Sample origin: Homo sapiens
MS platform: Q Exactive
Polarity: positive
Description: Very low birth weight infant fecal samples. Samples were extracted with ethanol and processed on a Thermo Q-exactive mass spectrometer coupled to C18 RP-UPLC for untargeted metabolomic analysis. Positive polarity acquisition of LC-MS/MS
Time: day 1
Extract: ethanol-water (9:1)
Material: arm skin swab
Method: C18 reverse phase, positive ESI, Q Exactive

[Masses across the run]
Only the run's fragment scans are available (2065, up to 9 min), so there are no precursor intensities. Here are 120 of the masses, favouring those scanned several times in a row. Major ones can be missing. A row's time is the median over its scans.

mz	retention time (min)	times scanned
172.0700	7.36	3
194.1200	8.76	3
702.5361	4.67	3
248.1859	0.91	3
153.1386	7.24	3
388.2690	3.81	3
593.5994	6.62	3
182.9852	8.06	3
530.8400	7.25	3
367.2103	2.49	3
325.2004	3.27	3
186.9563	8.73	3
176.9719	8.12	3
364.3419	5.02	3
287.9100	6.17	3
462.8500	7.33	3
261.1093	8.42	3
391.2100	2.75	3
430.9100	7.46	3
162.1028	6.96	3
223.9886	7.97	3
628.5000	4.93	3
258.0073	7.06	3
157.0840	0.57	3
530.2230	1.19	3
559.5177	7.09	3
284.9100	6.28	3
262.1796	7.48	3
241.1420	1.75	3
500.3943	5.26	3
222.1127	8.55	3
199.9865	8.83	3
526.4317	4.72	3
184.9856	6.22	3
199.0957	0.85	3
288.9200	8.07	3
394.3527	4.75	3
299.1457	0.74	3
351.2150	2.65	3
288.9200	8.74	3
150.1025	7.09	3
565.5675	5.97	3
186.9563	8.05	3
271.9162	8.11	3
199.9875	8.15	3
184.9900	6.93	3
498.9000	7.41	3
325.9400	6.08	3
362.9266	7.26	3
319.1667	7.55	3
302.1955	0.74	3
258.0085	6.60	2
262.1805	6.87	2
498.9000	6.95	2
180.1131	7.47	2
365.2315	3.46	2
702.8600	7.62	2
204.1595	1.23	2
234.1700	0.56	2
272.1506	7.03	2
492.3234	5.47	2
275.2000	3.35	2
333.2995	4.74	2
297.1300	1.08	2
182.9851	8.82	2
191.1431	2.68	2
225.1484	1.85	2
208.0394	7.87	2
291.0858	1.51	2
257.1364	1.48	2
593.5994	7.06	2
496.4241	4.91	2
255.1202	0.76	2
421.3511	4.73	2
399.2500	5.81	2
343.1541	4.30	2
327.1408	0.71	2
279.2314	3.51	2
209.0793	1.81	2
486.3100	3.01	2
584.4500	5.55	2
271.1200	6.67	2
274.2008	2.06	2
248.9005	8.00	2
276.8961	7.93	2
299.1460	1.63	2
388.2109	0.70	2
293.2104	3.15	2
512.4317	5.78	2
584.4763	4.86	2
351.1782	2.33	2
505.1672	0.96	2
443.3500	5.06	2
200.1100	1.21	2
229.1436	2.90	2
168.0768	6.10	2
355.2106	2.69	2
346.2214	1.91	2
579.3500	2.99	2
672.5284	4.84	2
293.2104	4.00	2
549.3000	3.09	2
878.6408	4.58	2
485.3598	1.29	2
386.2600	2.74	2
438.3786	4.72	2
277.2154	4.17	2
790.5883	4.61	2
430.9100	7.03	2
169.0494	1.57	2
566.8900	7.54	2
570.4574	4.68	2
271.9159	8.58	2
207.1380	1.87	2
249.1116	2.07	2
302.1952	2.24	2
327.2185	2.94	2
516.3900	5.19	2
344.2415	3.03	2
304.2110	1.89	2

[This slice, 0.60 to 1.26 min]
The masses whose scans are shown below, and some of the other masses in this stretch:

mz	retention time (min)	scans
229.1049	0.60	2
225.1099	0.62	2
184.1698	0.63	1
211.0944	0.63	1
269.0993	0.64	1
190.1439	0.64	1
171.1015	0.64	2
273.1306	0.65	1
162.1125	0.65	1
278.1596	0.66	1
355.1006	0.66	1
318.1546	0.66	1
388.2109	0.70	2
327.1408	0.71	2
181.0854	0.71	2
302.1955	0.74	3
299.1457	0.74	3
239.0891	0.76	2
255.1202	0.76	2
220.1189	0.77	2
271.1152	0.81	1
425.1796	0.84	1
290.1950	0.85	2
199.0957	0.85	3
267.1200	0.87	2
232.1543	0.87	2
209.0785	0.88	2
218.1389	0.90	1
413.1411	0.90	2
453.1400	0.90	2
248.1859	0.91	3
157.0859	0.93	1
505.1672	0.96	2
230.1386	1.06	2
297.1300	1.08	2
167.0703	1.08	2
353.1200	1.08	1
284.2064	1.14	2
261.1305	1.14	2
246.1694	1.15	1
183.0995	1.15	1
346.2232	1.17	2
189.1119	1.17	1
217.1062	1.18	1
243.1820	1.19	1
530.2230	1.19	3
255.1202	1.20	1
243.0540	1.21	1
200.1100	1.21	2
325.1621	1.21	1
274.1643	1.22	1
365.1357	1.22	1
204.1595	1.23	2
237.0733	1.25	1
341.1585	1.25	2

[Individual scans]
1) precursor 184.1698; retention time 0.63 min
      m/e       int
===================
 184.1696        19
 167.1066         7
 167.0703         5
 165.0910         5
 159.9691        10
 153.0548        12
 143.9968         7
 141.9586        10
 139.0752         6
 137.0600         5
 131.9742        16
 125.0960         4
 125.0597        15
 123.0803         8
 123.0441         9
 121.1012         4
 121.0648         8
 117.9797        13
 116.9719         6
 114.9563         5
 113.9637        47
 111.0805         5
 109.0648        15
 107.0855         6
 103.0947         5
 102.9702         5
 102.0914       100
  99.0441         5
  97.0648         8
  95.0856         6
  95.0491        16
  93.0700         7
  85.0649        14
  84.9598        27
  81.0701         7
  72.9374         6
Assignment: C11H22NO+; most likely C11H21NO as [M+H]+. No structure assigned. Some main peaks are unassigned, so the spectrum may be mixed.

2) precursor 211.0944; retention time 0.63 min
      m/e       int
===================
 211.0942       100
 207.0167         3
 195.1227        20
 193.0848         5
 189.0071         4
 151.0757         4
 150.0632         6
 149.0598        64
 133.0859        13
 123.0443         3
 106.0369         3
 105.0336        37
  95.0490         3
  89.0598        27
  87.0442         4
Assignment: Ion formula C9H16NaO4+; adduct and structure open. Another ion of the same compound would help confirm this.

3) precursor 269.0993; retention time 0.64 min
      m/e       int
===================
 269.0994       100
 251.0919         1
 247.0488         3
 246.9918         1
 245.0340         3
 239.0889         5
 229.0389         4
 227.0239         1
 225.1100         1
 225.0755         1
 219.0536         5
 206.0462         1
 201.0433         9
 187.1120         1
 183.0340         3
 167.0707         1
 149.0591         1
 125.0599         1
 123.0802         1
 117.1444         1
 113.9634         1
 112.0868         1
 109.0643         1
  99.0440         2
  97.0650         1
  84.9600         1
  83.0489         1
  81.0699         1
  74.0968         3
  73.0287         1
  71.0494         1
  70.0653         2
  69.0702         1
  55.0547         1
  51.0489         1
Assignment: Precursor loses CH2O to 239.0889. Small ions: 81.0699 C6H9+, 74.0968 C4H12N+, 73.0287 C3H5O2+, 70.0653 C4H8N+, 69.0702 C5H9+, 55.0547 C4H7+. Possible markers: 70.0653 (proline immonium). No confident formula. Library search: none.

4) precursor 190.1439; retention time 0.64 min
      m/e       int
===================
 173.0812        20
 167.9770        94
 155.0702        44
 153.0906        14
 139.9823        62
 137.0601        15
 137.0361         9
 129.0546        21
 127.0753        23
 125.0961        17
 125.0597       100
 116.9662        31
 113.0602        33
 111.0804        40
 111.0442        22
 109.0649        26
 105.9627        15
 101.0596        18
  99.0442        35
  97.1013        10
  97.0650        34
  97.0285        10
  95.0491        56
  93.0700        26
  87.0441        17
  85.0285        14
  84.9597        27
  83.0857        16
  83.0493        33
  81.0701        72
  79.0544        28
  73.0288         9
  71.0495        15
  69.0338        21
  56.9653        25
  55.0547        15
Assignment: C9H20NO3+; most likely C9H16O3 as [M+NH4]+. No structure assigned.
Peak formulas, by exact mass:
  127.0753: C7H11O2+
  113.0602: C6H9O2+
  111.0804: C7H11O+
  109.0649: C7H9O+
  101.0596: C5H9O2+
  99.0442: C5H7O2+
  97.1013: C7H13+
  97.0650: C6H9O+
  97.0285: C5H5O2+
  95.0491: C6H7O+
  93.0700: C7H9+
  87.0441: C4H7O2+
  85.0285: C4H5O2+
  83.0857: C6H11+
  83.0493: C5H7O+
  81.0701: C6H9+
  79.0544: C6H7+
  73.0288: C3H5O2+
  71.0495: C4H7O+
  69.0338: C4H5O+
  55.0547: C4H7+

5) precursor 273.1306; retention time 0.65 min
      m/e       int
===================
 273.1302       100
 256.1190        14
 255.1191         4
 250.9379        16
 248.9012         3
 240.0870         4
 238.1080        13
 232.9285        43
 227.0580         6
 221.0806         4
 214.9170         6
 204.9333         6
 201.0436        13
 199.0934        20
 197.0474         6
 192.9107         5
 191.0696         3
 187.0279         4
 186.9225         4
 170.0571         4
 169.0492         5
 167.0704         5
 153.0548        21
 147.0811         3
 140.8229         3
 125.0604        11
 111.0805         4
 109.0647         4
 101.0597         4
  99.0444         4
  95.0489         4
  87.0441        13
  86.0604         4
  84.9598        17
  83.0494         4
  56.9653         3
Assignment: Ion formula probably C11H22NaO6+. A better scan would help confirm this.

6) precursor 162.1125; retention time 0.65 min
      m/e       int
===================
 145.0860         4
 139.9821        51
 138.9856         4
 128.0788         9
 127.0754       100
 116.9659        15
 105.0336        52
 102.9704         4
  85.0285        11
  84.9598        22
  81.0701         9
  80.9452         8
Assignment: C7H16NO3+; most likely C7H12O3 as [M+NH4]+. No structure assigned. Some main peaks are unassigned, so the spectrum may be mixed.

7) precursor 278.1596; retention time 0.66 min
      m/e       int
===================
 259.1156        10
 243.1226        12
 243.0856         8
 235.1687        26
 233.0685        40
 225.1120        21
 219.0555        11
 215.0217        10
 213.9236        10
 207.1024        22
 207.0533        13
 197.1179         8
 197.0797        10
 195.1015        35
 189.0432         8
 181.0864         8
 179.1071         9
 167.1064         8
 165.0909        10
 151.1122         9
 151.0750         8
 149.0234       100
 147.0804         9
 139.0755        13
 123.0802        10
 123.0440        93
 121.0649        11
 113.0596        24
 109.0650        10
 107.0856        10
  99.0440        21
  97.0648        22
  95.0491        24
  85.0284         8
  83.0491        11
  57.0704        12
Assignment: C12H24NO6+; most likely C12H20O6 as [M+NH4]+. No structure assigned.
Peak formulas, by exact mass:
  243.1226: C12H19O5+
  225.1120: C12H17O4+
  207.1024: C12H15O3+
  197.1179: C11H17O3+
  197.0797: C10H13O4+
  195.1015: C11H15O3+
  181.0864: C10H13O3+
  179.1071: C11H15O2+
  167.1064: C10H15O2+
  165.0909: C10H13O2+
  151.1122: C10H15O+
  151.0750: C9H11O2+
  149.0234: C8H5O3+
  147.0804: C10H11O+
  139.0755: C8H11O2+
  123.0440: C7H7O2+
  121.0649: C8H9O+
  113.0596: C6H9O2+
  109.0650: C7H9O+
  107.0856: C8H11+
  99.0440: C5H7O2+
  97.0648: C6H9O+
  95.0491: C6H7O+
  85.0284: C4H5O2+
  83.0491: C5H7O+
  57.0704: C4H9+

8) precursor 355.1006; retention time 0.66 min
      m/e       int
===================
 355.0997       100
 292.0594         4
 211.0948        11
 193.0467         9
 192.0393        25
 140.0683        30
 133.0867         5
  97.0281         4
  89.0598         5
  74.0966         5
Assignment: Ion formula probably C14H20NaO9+.
Ranked candidates for C14H20O9 [M+Na]+:
  Koaburaside, COc1cc(OC2OC(CO)C(O)C(O)C2O)cc(OC)c1O: 18%
  Leonuriside A, COc1cc(O)cc(OC)c1OC1OC(CO)C(O)C(O)C1O: 10%
  none of these: 72%
Peak formulas, by exact mass:
  355.0997: C14H20NaO9+ precursor
  211.0948: C9H16NaO4+
  193.0467: C8H10NaO4+
  192.0393: C8H9NaO4+•
  133.0867: C6H13O3+
  97.0281: C5H5O2+
  89.0598: C4H9O2+

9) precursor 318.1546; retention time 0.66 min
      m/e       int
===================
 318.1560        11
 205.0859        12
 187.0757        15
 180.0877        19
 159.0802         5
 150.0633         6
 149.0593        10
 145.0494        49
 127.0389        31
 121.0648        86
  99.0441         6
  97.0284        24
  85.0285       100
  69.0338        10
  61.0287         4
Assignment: Level 2: Salidroside | C14H20O7 | [M+NH4]+ | OCC1OC(OCCc2ccc(O)cc2)C(O)C(O)C1O Alternative with the same formula: 2-[4-(2-hydroxyethyl)phenoxy]-6-(hydroxymethyl)oxane-3,4,5-triol (OCCc1ccc(OC2OC(CO)C(O)C(O)C2O)cc1).
Peak formulas, by exact mass:
  318.1560: C14H24NO7+ precursor
  205.0859: C12H13O3+
  187.0757: C12H11O2+
  159.0802: C11H11O+
  145.0494: C6H9O4+
  127.0389: C6H7O3+
  121.0648: C8H9O+
  99.0441: C5H7O2+
  97.0284: C5H5O2+
  85.0285: C4H5O2+
  69.0338: C4H5O+
  61.0287: C2H5O2+

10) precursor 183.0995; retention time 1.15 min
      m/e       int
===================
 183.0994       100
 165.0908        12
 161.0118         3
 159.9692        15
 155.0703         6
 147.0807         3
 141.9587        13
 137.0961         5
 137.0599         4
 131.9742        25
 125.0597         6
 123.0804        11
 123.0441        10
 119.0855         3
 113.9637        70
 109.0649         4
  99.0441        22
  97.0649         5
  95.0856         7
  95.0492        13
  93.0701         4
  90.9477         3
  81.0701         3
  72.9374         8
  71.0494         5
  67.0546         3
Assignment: Ion formula probably C6H11N6O+. A better scan would help confirm this.

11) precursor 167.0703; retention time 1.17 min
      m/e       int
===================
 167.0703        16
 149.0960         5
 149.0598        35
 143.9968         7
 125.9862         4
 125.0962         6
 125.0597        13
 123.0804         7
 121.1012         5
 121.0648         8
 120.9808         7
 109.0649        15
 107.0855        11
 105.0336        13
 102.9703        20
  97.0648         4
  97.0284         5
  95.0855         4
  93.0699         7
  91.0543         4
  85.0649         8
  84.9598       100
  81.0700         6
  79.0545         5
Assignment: C9H11O3+; most likely C9H10O3 as [M+H]+. No structure assigned. Some main peaks are unassigned, so the spectrum may be mixed.

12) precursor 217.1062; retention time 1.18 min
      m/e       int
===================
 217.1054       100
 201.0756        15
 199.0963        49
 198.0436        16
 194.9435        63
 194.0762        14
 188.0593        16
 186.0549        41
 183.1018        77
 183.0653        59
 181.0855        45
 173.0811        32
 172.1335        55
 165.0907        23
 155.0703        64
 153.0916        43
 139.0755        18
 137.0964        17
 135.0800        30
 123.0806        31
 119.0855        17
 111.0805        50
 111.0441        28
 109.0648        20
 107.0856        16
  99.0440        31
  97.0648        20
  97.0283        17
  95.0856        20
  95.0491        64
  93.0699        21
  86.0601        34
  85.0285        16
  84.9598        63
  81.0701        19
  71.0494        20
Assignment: Ion formula probably C10H17O5+. A better scan would help confirm this.
Peak formulas, by exact mass:
  217.1054: C10H17O5+ precursor
  201.0756: C9H13O5+
  199.0963: C10H15O4+
  183.0653: C9H11O4+
  181.0855: C10H13O3+
  173.0811: C8H13O4+
  155.0703: C8H11O3+
  153.0916: C9H13O2+
  139.0755: C8H11O2+
  137.0964: C9H13O+
  135.0800: C9H11O+
  119.0855: C9H11+
  111.0805: C7H11O+
  111.0441: C6H7O2+
  109.0648: C7H9O+
  107.0856: C8H11+
  99.0440: C5H7O2+
  97.0648: C6H9O+
  97.0283: C5H5O2+
  95.0856: C7H11+
  95.0491: C6H7O+
  93.0699: C7H9+
  85.0285: C4H5O2+
  81.0701: C6H9+
  71.0494: C4H7O+

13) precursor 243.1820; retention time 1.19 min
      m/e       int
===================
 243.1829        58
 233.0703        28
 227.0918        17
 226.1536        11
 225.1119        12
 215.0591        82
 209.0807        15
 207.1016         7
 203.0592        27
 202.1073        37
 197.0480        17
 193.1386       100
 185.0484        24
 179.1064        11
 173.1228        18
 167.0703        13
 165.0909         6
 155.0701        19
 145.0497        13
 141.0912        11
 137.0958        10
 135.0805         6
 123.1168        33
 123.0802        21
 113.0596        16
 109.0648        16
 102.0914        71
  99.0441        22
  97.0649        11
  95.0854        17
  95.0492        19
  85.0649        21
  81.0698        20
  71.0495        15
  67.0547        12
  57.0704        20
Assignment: Small ions: 123.1168 C9H15+, 95.0854 C7H11+, 81.0698 C6H9+, 67.0547 C5H7+, 57.0704 C4H9+. No confident formula. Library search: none.

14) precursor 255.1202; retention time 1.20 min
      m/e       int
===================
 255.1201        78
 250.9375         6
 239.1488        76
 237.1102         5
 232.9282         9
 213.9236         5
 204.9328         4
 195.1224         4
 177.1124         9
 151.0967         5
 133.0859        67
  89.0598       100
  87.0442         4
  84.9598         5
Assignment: C11H20NaO5+; most likely C11H20O5 as [M+Na]+. No structure assigned. A better scan would help confirm this.
Peak formulas, by exact mass:
  255.1201: C11H20NaO5+ precursor
  237.1102: C11H18NaO4+
  195.1224: C8H19O5+
  177.1124: C8H17O4+
  151.0967: C6H15O4+
  133.0859: C6H13O3+
  89.0598: C4H9O2+
  87.0442: C4H7O2+

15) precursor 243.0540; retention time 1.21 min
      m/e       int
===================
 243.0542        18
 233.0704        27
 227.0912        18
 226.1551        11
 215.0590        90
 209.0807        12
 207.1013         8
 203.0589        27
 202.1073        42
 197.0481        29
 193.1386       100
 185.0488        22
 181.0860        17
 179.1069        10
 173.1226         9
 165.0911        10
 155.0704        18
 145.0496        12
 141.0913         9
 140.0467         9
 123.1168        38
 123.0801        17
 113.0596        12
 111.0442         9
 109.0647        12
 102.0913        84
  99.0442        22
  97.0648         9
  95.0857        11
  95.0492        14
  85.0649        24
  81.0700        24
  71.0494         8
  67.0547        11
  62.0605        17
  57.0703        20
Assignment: Precursor loses CO to 215.0590, CH2O2 to 197.0481. Small ions: 95.0857 C7H11+, 81.0700 C6H9+, 67.0547 C5H7+, 62.0605 C2H8NO+, 57.0703 C4H9+. No confident formula. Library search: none.

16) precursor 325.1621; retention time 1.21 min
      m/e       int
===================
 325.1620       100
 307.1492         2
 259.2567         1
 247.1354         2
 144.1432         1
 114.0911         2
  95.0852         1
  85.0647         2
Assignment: Ion formula probably C15H26NaO6+. A better scan would help confirm this.

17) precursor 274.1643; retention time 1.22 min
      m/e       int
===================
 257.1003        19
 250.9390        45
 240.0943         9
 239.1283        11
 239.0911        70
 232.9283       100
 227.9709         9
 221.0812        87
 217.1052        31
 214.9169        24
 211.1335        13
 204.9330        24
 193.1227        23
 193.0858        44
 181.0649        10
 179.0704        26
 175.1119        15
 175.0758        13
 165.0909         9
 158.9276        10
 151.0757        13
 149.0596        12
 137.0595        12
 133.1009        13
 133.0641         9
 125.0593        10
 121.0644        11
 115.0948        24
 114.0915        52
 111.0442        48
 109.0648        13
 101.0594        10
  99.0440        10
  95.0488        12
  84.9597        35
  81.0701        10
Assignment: Ion formula probably C13H24NO5+. A better scan would help confirm this. Some main peaks are unassigned, so the spectrum may be mixed.

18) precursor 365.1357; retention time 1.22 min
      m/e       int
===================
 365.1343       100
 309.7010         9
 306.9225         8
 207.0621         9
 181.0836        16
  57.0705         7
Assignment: Ion formula probably C20H22NaO5+.
Peak formulas, by exact mass:
  365.1343: C20H22NaO5+ precursor
  207.0621: C9H12NaO4+
  181.0836: C8H14NaO3+
  57.0705: C4H9+

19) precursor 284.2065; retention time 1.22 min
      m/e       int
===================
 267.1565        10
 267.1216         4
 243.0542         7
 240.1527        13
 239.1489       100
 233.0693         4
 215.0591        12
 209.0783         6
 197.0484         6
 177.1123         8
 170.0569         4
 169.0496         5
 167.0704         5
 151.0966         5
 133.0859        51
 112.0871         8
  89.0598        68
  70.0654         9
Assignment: C12H30NO6+; most likely C12H26O6 as [M+NH4]+. No structure assigned. A better scan would help confirm this.
Ranked candidates for C12H26O6 [M+NH4]+:
  3,6,9,12,15-Pentaoxaheptadecan-1-ol, CCOCCOCCOCCOCCOCCO: 25%
  none of these: 75%
Peak formulas, by exact mass:
  239.1489: C10H23O6+
  151.0966: C6H15O4+
  133.0859: C6H13O3+
  89.0598: C4H9O2+

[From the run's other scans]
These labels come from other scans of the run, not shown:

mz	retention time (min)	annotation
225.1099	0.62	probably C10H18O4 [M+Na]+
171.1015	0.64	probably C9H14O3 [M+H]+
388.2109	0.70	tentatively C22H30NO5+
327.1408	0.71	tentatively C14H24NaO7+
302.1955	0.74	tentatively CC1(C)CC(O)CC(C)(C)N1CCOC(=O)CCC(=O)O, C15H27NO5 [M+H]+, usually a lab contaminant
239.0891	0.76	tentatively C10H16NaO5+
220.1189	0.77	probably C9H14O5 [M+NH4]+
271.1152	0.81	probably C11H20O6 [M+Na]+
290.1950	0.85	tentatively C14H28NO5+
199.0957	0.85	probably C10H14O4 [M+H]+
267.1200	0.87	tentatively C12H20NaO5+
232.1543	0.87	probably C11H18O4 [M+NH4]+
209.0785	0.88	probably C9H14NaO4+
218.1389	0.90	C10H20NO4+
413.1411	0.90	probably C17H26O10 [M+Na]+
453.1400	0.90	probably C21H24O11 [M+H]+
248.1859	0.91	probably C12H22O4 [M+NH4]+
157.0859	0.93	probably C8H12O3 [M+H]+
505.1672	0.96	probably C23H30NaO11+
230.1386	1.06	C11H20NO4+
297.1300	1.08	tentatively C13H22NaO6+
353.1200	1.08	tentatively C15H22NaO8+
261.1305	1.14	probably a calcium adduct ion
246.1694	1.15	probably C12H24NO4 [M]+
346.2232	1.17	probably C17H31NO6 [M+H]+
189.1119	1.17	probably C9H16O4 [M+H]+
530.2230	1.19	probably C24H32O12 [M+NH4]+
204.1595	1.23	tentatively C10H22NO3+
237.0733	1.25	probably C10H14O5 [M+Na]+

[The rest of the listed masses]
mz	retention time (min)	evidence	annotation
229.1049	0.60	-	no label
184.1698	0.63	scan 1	probably C11H21NO [M+H]+ (the spectrum may be mixed)
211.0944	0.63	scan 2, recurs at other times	probably C9H16NaO4+ (perhaps background, or a peak's tail)
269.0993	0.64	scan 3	no label
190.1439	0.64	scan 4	probably C9H16O3 [M+NH4]+
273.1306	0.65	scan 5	tentatively C11H22NaO6+
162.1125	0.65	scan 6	probably C7H12O3 [M+NH4]+ (the spectrum may be mixed)
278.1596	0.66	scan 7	probably C12H20O6 [M+NH4]+
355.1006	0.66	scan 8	tentatively C14H20NaO9+
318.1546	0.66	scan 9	putatively Salidroside or an isomer, C14H20O7 [M+NH4]+
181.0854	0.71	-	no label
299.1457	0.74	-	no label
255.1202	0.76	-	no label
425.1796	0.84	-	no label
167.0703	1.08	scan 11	probably C9H10O3 [M+H]+ (the spectrum may be mixed)
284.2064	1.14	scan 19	probably C12H26O6 [M+NH4]+
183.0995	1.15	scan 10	tentatively C6H11N6O+
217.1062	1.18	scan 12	tentatively C10H17O5+
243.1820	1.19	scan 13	no label
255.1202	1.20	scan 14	probably C11H20O5 [M+Na]+
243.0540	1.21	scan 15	no label
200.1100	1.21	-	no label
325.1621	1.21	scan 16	tentatively C15H26NaO6+
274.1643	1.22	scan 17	tentatively C13H24NO5+ (the spectrum may be mixed)
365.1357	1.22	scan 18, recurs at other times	tentatively C20H22NaO5+ (perhaps background, or a peak's tail)
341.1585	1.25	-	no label